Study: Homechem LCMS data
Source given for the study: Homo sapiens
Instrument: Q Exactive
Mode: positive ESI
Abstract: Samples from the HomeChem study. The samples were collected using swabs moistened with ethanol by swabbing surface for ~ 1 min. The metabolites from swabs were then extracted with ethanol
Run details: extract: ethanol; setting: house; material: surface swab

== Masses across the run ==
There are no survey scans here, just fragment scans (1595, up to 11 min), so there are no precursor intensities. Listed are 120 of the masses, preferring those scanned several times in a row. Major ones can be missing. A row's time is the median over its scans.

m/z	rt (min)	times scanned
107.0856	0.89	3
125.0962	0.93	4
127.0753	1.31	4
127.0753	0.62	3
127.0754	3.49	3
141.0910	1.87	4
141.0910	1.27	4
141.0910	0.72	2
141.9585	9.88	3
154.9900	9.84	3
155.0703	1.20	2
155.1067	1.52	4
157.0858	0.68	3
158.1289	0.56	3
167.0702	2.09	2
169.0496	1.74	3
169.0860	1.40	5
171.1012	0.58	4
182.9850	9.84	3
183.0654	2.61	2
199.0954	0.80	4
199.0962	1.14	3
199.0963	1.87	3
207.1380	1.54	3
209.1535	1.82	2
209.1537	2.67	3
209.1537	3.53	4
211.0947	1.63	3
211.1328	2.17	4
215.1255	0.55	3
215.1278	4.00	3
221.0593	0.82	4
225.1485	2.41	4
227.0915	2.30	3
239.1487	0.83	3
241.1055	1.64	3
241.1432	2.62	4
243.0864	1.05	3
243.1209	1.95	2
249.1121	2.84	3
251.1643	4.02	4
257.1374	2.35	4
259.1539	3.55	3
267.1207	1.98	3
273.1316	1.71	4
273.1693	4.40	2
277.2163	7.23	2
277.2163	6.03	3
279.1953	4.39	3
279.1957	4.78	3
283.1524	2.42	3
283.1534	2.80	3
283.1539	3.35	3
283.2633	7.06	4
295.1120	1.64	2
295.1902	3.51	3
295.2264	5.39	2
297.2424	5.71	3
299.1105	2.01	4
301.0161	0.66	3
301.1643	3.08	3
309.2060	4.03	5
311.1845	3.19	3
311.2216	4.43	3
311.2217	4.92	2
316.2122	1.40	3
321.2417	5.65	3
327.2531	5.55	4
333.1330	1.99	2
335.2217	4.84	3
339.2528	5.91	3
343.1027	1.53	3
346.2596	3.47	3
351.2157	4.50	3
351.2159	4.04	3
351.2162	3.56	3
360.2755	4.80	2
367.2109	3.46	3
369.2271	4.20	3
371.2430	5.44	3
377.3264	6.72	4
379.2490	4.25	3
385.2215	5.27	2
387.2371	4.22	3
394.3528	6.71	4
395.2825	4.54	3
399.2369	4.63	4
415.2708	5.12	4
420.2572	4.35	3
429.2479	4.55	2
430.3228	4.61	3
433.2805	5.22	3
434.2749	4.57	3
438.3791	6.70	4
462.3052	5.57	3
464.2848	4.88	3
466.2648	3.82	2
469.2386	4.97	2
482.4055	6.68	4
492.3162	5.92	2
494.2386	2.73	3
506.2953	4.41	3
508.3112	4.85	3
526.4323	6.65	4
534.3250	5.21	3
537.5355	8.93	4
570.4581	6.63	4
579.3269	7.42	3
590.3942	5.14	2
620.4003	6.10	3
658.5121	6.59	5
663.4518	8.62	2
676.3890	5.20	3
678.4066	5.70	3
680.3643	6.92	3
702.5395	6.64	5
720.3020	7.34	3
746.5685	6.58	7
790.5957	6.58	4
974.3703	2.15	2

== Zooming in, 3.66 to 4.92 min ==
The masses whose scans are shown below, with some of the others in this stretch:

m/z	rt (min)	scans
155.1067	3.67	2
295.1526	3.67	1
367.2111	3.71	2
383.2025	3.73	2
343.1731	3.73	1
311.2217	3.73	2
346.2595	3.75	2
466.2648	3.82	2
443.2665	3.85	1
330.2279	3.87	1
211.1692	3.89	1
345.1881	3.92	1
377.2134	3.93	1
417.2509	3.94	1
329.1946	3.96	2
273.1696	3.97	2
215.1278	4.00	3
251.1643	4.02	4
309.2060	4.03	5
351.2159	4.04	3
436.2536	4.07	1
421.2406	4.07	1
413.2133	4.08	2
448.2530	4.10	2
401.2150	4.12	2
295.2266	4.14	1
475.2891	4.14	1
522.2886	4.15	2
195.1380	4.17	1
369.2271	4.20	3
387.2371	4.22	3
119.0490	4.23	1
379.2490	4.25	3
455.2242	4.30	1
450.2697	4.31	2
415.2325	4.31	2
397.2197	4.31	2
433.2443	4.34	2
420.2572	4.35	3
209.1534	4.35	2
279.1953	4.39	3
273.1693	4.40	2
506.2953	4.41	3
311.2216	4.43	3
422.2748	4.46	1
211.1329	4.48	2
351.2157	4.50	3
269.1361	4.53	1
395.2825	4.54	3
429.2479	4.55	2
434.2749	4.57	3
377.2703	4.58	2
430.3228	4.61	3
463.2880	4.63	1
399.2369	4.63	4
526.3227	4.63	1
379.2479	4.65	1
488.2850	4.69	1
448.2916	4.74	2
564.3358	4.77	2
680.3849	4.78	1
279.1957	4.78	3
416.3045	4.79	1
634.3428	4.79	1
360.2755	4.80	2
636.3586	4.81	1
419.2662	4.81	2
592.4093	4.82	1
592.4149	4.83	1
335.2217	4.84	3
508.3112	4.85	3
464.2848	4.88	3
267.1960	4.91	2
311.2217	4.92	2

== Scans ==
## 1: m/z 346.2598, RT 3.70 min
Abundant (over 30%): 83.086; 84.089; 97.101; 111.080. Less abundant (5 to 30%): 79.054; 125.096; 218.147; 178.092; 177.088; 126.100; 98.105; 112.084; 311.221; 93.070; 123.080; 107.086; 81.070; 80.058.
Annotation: Likely formula C18H32O5 ([M+NH4]+, ion C18H36NO5+). A better scan would help confirm this. Confidence 0.90.
Peaks:
- 79.054 C6H7+
- 81.070 C6H9+
- 83.086 C6H11+
- 93.070 C7H9+
- 97.101 C7H13+
- 107.086 C8H11+
- 111.080 C7H11O+
- 311.221 C18H31O4+ loss of H2O + NH3

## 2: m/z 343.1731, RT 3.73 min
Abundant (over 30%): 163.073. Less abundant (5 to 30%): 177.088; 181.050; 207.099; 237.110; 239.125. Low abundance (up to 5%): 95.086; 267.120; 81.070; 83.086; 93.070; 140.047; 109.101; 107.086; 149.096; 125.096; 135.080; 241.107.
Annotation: Ranked ion formulas (unconfirmed): C15H28NaO7+ 0.16.

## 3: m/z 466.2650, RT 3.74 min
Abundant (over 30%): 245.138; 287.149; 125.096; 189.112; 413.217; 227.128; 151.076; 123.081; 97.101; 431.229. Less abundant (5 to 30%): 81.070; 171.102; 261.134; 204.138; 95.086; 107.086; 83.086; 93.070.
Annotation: Tentative composition C21H40NO10+.
Peaks:
- 81.070 C6H9+
- 83.086 C6H11+
- 93.070 C7H9+
- 95.086 C7H11+
- 97.101 C7H13+
- 107.086 C8H11+
- 151.076 C9H11O2+
- 171.102 C9H15O3+
- 189.112 C9H17O4+
- 204.138 C13H18NO+
- 227.128 C12H19O4+
- 245.138 C12H21O5+
- 261.134 C12H21O6+
- 287.149 C14H23O6+
- 413.217 C21H33O8+ loss of 2 H2O + NH3
- 431.229 C21H35O9+ loss of H2O + NH3

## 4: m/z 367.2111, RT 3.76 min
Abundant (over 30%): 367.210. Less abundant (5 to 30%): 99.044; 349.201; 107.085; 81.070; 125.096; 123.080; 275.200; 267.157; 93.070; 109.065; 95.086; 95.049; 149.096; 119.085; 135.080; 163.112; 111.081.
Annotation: Tentative composition C20H31O6+. A better scan would help confirm this. Confidence 0.86.
Peaks:
- 81.070 C6H9+
- 93.070 C7H9+
- 95.049 C6H7O+
- 95.086 C7H11+
- 99.044 C5H7O2+
- 107.085 C8H11+
- 109.065 C7H9O+
- 111.081 C7H11O+
- 119.085 C9H11+
- 149.096 C10H13O+
- 163.112 C11H15O+
- 275.200 C18H27O2+ loss of C2H4O4
- 349.201 C20H29O5+ loss of H2O
- 367.210 C20H31O6+ precursor

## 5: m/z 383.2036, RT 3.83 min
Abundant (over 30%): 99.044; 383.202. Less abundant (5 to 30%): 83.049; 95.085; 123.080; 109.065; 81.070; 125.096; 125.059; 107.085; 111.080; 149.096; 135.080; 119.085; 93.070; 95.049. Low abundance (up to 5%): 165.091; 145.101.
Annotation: Tentative composition C18H32NaO7+. This ion alone may not settle the call. Confidence 0.79.
Peaks:
- 81.070 C6H9+
- 83.049 C5H7O+
- 93.070 C7H9+
- 95.049 C6H7O+
- 95.085 C7H11+
- 99.044 C5H7O2+
- 107.085 C8H11+
- 109.065 C7H9O+
- 111.080 C7H11O+
- 119.085 C9H11+
- 125.059 C7H9O2+
- 145.101 C11H13+
- 149.096 C10H13O+
- 165.091 C10H13O2+
- 383.202 C18H32NaO7+ precursor

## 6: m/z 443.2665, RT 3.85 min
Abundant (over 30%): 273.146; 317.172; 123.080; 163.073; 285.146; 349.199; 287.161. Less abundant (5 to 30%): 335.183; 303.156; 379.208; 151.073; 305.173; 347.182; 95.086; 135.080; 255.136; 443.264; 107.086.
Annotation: By mass alone: 107.086 C8H11+, 95.086 C7H11+.

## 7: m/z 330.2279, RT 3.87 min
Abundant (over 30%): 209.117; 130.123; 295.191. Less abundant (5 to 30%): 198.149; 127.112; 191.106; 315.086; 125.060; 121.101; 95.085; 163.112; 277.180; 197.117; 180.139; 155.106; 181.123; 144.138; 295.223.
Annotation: The ion is C17H32NO5+. A better scan would help confirm this. Confidence 0.93.
Peaks:
- 95.085 C7H11+
- 125.060 C7H9O2+
- 127.112 C8H15O+
- 155.106 C9H15O2+
- 163.112 C11H15O+
- 180.139 C11H18NO+
- 181.123 C11H17O2+
- 197.117 C11H17O3+
- 198.149 C11H20NO2+
- 277.180 C17H25O3+ loss of 2 H2O + NH3
- 295.191 C17H27O4+ loss of H2O + NH3

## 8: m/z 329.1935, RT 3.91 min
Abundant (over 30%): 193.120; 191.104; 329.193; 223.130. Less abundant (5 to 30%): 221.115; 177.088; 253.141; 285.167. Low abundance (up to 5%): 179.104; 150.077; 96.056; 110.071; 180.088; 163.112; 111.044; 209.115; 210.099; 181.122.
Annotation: Unknown.

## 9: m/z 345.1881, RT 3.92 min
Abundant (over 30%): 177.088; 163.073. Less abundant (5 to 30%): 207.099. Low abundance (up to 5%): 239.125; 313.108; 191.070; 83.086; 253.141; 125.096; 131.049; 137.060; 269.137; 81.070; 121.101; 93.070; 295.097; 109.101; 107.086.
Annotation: Not annotated.

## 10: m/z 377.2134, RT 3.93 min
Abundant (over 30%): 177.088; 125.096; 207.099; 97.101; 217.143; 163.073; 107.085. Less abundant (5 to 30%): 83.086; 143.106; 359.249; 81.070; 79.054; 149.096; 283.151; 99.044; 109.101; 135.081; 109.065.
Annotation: Likely COCN(CO)c1nc(N(COC)COC)nc(N(COC)COC)n1 or a close isomer (C14H28N6O6, [M+H]+). Confidence 0.75.
Chance of each structure for C14H28N6O6 [M+H]+:
- COCN(CO)c1nc(N(COC)COC)nc(N(COC)COC)n1 43%
- not listed 57%
Peaks:
- 79.054 C6H7+
- 81.070 C6H9+
- 83.086 C6H11+
- 97.101 C7H13+
- 99.044 C5H7O2+
- 107.085 C8H11+
- 109.065 C7H9O+
- 109.101 C8H13+
- 143.106 C8H15O2+
- 149.096 C10H13O+
- 163.073 C6H7N6+
- 177.088 C7H9N6+
- 207.099 C8H11N6O+
- 283.151 C11H19N6O3+

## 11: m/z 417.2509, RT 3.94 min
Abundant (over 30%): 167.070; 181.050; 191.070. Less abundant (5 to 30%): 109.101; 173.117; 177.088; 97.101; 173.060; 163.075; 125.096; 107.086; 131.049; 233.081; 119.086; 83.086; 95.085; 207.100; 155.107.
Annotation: By mass alone: 173.117 C9H17O3+, 155.107 C9H15O2+, 119.086 C9H11+, 109.101 C8H13+, 107.086 C8H11+, 97.101 C7H13+, 95.085 C7H11+, 83.086 C6H11+.

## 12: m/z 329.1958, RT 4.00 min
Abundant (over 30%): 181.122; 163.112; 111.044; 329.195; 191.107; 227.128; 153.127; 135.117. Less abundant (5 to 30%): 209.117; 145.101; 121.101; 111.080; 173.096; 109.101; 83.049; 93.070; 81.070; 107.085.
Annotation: Tentative composition C17H29O6+. This spectrum alone may not be enough to confirm it. Confidence 0.66.
Peaks:
- 81.070 C6H9+
- 83.049 C5H7O+
- 93.070 C7H9+
- 107.085 C8H11+
- 109.101 C8H13+
- 111.044 C6H7O2+
- 111.080 C7H11O+
- 135.117 C10H15+
- 145.101 C11H13+
- 153.127 C10H17O+
- 163.112 C11H15O+
- 173.096 C12H13O+
- 181.122 C11H17O2+
- 209.117 C12H17O3+
- 227.128 C12H19O4+
- 329.195 C17H29O6+ precursor

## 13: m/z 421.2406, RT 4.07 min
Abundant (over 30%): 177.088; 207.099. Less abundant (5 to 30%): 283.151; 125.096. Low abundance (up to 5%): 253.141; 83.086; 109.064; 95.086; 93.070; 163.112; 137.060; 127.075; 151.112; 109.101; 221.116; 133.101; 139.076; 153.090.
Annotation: [M+H]+ of C16H32N6O7, probably COCOCN(COC)c1nc(N(COC)COC)nc(N(COC)COC)n1. Confidence 0.72. Class: Organonitrogen compounds.
Chance of each structure for C16H32N6O7 [M+H]+:
- COCOCN(COC)c1nc(N(COC)COC)nc(N(COC)COC)n1 72%
- not listed 28%
Peaks:
- 83.086 C6H11+
- 95.086 C7H11+
- 109.064 C7H9O+
- 177.088 C7H9N6+
- 207.099 C8H11N6O+

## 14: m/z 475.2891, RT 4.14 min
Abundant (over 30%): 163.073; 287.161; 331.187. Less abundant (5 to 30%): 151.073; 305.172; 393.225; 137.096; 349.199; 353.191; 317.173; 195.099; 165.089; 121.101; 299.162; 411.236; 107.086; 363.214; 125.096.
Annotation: By mass alone: 137.096 C9H13O+, 107.086 C8H11+.

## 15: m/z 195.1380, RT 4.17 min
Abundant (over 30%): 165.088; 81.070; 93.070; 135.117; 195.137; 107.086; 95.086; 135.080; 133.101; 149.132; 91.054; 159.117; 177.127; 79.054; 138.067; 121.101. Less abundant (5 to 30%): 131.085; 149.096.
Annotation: The ion is C12H19O2+. Confidence 1.00.
Peaks:
- 79.054 C6H7+
- 81.070 C6H9+
- 91.054 C7H7+
- 93.070 C7H9+
- 95.086 C7H11+
- 107.086 C8H11+ loss of C4H8O2
- 131.085 C10H11+
- 133.101 C10H13+ loss of C2H6O2
- 135.117 C10H15+ loss of C2H4O2
- 149.096 C10H13O+ loss of C2H6O
- 149.132 C11H17+ loss of CH2O2
- 159.117 C12H15+ loss of 2 H2O
- 177.127 C12H17O+ loss of H2O
- 195.137 C12H19O2+ precursor

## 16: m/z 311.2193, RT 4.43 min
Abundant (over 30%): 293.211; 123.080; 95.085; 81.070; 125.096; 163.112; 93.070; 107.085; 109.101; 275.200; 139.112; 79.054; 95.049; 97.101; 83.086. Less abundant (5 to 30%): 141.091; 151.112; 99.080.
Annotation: Tentative composition C16H32NaO4+. This spectrum alone may not be enough to confirm it. Confidence 0.56.
Peaks:
- 79.054 C6H7+
- 81.070 C6H9+
- 83.086 C6H11+
- 93.070 C7H9+
- 95.049 C6H7O+
- 95.085 C7H11+
- 97.101 C7H13+
- 99.080 C6H11O+
- 107.085 C8H11+
- 109.101 C8H13+
- 139.112 C9H15O+
- 141.091 C8H13O2+
- 151.112 C10H15O+
- 163.112 C11H15O+

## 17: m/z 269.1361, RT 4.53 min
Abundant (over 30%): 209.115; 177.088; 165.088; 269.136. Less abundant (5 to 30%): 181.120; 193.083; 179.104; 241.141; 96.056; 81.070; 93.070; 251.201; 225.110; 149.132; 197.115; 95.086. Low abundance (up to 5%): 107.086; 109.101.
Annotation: Tentative composition C12H22NaO5+. This ion alone may not settle the call. Confidence 0.59.
Peaks:
- 81.070 C6H9+
- 93.070 C7H9+
- 95.086 C7H11+
- 107.086 C8H11+
- 149.132 C11H17+
- 165.088 C8H14NaO2+
- 177.088 C9H14NaO2+ loss of C3H8O3
- 179.104 C9H16NaO2+ loss of C3H6O3
- 181.120 C9H18NaO2+ loss of C3H4O3
- 193.083 C9H14NaO3+ loss of C3H8O2
- 197.115 C9H18NaO3+ loss of C3H4O2
- 209.115 C10H18NaO3+ loss of C2H4O2
- 225.110 C10H18NaO4+ loss of C2H4O
- 241.141 C11H22NaO4+ loss of CO
- 269.136 C12H22NaO5+ precursor

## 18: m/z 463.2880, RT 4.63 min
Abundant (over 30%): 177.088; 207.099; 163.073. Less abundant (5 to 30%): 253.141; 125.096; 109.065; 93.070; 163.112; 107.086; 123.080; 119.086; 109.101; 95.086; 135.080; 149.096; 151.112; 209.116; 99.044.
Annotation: By mass alone: 163.112 C11H15O+, 151.112 C10H15O+, 149.096 C10H13O+, 119.086 C9H11+, 109.101 C8H13+, 109.065 C7H9O+, 107.086 C8H11+, 99.044 C5H7O2+, 95.086 C7H11+, 93.070 C7H9+.

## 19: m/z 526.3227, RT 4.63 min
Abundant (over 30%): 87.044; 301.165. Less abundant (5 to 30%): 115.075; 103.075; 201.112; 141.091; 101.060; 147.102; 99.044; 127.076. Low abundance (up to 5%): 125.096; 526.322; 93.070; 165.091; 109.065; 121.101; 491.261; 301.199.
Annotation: Tentative composition C24H48NO11+. This ion alone may not settle the call. Confidence 0.71.
Peaks:
- 87.044 C4H7O2+
- 99.044 C5H7O2+
- 101.060 C5H9O2+
- 103.075 C5H11O2+
- 115.075 C6H11O2+
- 127.076 C7H11O2+
- 141.091 C8H13O2+
- 147.102 C7H15O3+
- 201.112 C10H17O4+
- 526.322 C24H48NO11+ precursor

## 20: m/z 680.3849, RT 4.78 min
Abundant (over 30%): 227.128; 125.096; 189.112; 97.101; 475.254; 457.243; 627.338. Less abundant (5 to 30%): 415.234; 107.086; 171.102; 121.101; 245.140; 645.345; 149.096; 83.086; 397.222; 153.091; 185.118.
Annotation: Tentative composition C32H58NO14+.
Peaks:
- 83.086 C6H11+
- 97.101 C7H13+
- 107.086 C8H11+
- 149.096 C10H13O+
- 153.091 C9H13O2+
- 171.102 C9H15O3+
- 185.118 C10H17O3+
- 189.112 C9H17O4+
- 227.128 C12H19O4+
- 397.222 C21H33O7+
- 415.234 C21H35O8+
- 457.243 C23H37O9+
- 475.254 C23H39O10+
- 627.338 C32H51O12+ loss of 2 H2O + NH3

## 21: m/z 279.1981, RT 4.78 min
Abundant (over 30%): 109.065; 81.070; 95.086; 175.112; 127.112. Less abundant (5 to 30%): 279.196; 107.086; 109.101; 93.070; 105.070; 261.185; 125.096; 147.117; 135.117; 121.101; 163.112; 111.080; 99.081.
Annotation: Tentative composition C17H27O3+. Confidence 0.80.
Peaks:
- 81.070 C6H9+
- 93.070 C7H9+
- 95.086 C7H11+
- 99.081 C6H11O+
- 105.070 C8H9+
- 107.086 C8H11+
- 109.065 C7H9O+
- 109.101 C8H13+
- 111.080 C7H11O+
- 127.112 C8H15O+
- 135.117 C10H15+
- 147.117 C11H15+
- 163.112 C11H15O+
- 175.112 C12H15O+
- 261.185 C17H25O2+ loss of H2O
- 279.196 C17H27O3+ precursor

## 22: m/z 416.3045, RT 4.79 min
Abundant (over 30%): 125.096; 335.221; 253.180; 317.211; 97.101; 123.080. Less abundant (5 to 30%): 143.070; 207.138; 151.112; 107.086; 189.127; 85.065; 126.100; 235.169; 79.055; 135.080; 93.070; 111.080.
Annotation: By mass alone: 151.112 C10H15O+, 143.070 C7H11O3+, 111.080 C7H11O+, 107.086 C8H11+, 97.101 C7H13+, 93.070 C7H9+, 85.065 C5H9O+, 79.055 C6H7+.

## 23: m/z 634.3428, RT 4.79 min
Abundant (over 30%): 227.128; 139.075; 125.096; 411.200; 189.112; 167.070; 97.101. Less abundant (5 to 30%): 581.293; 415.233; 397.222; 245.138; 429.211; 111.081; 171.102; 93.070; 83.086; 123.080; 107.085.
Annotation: Tentative composition C30H52NO13+. Confidence 0.69.
Peaks:
- 83.086 C6H11+
- 93.070 C7H9+
- 97.101 C7H13+
- 107.085 C8H11+
- 111.081 C7H11O+
- 139.075 C8H11O2+
- 167.070 C9H11O3+
- 171.102 C9H15O3+
- 189.112 C9H17O4+
- 227.128 C12H19O4+
- 245.138 C12H21O5+
- 397.222 C21H33O7+
- 411.200 C21H31O8+
- 415.233 C21H35O8+
- 429.211 C21H33O9+

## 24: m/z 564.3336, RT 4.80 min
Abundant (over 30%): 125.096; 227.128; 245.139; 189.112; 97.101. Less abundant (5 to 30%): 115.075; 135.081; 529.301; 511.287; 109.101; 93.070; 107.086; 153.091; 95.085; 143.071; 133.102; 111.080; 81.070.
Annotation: Ranked ion formulas (unconfirmed): C34H46NO6+ 0.12. By mass alone: 143.071 C7H11O3+, 133.102 C10H13+, 115.075 C6H11O2+, 111.080 C7H11O+, 109.101 C8H13+, 107.086 C8H11+, 97.101 C7H13+, 95.085 C7H11+, 93.070 C7H9+, 81.070 C6H9+.

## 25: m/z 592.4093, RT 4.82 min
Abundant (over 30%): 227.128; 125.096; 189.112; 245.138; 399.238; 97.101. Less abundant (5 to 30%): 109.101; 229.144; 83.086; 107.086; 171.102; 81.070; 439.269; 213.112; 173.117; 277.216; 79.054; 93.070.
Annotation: By mass alone: 173.117 C9H17O3+, 171.102 C9H15O3+, 109.101 C8H13+, 107.086 C8H11+, 97.101 C7H13+, 93.070 C7H9+, 83.086 C6H11+, 81.070 C6H9+, 79.054 C6H7+.

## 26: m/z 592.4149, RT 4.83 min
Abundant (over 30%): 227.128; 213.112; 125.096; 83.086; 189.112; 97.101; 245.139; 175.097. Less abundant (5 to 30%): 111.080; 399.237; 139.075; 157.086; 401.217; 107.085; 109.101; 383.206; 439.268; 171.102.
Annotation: By mass alone: 171.102 C9H15O3+, 157.086 C8H13O3+, 111.080 C7H11O+, 109.101 C8H13+, 107.085 C8H11+, 97.101 C7H13+, 83.086 C6H11+.

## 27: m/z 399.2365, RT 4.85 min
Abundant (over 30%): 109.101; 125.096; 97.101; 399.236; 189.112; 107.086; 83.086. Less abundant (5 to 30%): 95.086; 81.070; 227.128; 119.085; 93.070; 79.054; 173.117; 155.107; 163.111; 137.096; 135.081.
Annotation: Likely formula C21H34O7 ([M+H]+, ion C21H35O7+). Confidence 0.72.
Peaks:
- 79.054 C6H7+
- 81.070 C6H9+
- 83.086 C6H11+
- 93.070 C7H9+
- 95.086 C7H11+
- 97.101 C7H13+
- 107.086 C8H11+
- 109.101 C8H13+
- 119.085 C9H11+
- 137.096 C9H13O+
- 155.107 C9H15O2+
- 163.111 C11H15O+
- 173.117 C9H17O3+
- 189.112 C9H17O4+
- 227.128 C12H19O4+
- 399.236 C21H35O7+ precursor

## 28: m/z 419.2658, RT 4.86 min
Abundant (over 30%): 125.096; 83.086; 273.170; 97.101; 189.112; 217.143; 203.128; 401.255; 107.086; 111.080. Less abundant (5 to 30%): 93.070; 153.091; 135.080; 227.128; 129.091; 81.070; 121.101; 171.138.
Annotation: Neutral losses: H2O to 401.255. By mass alone: 171.138 C10H19O2+, 129.091 C7H13O2+, 111.080 C7H11O+, 107.086 C8H11+, 97.101 C7H13+, 93.070 C7H9+, 83.086 C6H11+, 81.070 C6H9+.

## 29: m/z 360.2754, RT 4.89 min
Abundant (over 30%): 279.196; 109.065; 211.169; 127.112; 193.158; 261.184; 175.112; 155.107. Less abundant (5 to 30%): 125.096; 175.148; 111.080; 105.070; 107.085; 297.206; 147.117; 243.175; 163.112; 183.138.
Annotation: Ranked ion formulas (unconfirmed): C19H38NO5+ 0.56. If C19H38NO5+: assigned ions: 297.206 C17H29O4+, 279.196 C17H27O3+, 261.184 C17H25O2+, 243.175 C17H23O+, 211.169 C13H23O2+, 193.158 C13H21O+, 183.138 C11H19O2+, 175.148 C13H19+, 175.112 C12H15O+, 163.112 C11H15O+, 155.107 C9H15O2+, 147.117 C11H15+, 127.112 C8H15O+, 111.080 C7H11O+, 109.065 C7H9O+, 107.085 C8H11+, 105.070 C8H9+.

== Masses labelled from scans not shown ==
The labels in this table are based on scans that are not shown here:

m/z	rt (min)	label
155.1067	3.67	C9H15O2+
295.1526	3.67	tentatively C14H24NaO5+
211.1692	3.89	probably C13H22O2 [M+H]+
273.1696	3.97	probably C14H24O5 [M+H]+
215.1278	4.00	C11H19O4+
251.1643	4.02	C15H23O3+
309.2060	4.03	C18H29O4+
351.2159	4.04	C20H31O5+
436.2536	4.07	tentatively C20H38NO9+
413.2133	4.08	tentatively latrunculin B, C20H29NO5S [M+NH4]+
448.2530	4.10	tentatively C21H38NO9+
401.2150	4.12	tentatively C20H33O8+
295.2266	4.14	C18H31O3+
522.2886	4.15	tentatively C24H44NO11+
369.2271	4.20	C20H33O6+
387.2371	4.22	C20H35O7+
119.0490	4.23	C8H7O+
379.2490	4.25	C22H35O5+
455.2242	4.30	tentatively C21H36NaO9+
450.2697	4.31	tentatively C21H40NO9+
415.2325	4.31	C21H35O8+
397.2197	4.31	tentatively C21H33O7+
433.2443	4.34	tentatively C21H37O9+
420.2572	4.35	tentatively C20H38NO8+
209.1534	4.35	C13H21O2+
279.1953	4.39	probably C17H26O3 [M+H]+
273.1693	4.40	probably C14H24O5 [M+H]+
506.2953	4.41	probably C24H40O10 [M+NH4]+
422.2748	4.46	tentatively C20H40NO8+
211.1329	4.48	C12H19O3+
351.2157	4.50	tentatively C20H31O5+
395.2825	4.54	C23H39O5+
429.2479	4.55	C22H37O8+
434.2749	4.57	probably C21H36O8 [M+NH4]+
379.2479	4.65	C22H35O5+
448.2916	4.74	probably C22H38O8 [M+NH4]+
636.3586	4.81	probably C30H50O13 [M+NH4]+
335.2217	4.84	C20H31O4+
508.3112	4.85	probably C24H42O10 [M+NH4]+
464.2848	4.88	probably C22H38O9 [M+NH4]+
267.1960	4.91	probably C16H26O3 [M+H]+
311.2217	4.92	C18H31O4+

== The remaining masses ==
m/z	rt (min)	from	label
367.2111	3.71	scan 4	tentatively C20H31O6+
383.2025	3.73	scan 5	tentatively C18H32NaO7+
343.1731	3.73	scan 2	unknown
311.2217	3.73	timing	probably [M+H-H2O]+ of the molecule that gives 346.2595 (C18H32O5)
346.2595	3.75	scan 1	probably C18H32O5 [M+NH4]+
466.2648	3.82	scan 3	tentatively C21H40NO10+
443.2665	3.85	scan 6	unknown
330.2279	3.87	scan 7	probably C17H32NO5+
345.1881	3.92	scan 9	unknown
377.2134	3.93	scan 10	likely COCN(CO)c1nc(N(COC)COC)nc(N(COC)COC)n1 or an isomer, C14H28N6O6 [M+H]+, usually a lab contaminant
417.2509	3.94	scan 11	unknown
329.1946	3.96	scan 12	tentatively C17H29O6+
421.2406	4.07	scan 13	likely COCOCN(COC)c1nc(N(COC)COC)nc(N(COC)COC)n1, C16H32N6O7 [M+H]+, usually a lab contaminant
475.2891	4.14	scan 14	unknown
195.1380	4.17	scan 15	C12H19O2+
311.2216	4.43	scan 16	tentatively C16H32NaO4+
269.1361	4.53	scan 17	tentatively C12H22NaO5+
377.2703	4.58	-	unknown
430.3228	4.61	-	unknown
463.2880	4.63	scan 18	unknown
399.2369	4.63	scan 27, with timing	probably [M+H-H2O]+ of the molecule that gives 434.2749 (C21H36O8)
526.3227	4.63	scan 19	tentatively C24H48NO11+
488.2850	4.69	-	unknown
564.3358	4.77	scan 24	unknown
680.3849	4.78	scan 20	tentatively C32H58NO14+
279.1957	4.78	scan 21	tentatively C17H27O3+
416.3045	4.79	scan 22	unknown
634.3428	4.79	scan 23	tentatively C30H52NO13+
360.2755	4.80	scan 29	unknown
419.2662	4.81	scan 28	unknown
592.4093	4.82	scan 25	unknown
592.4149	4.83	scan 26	unknown

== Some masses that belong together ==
- At 3.75 min, 2 masses probably come from one molecule, C18H32O5: 346.2595 [M+NH4]+ and 311.2217 [M+H-H2O]+.
- At 4.57 min, 2 masses probably come from one molecule, C21H36O8: 434.2749 [M+NH4]+ and 399.2369 [M+H-H2O]+.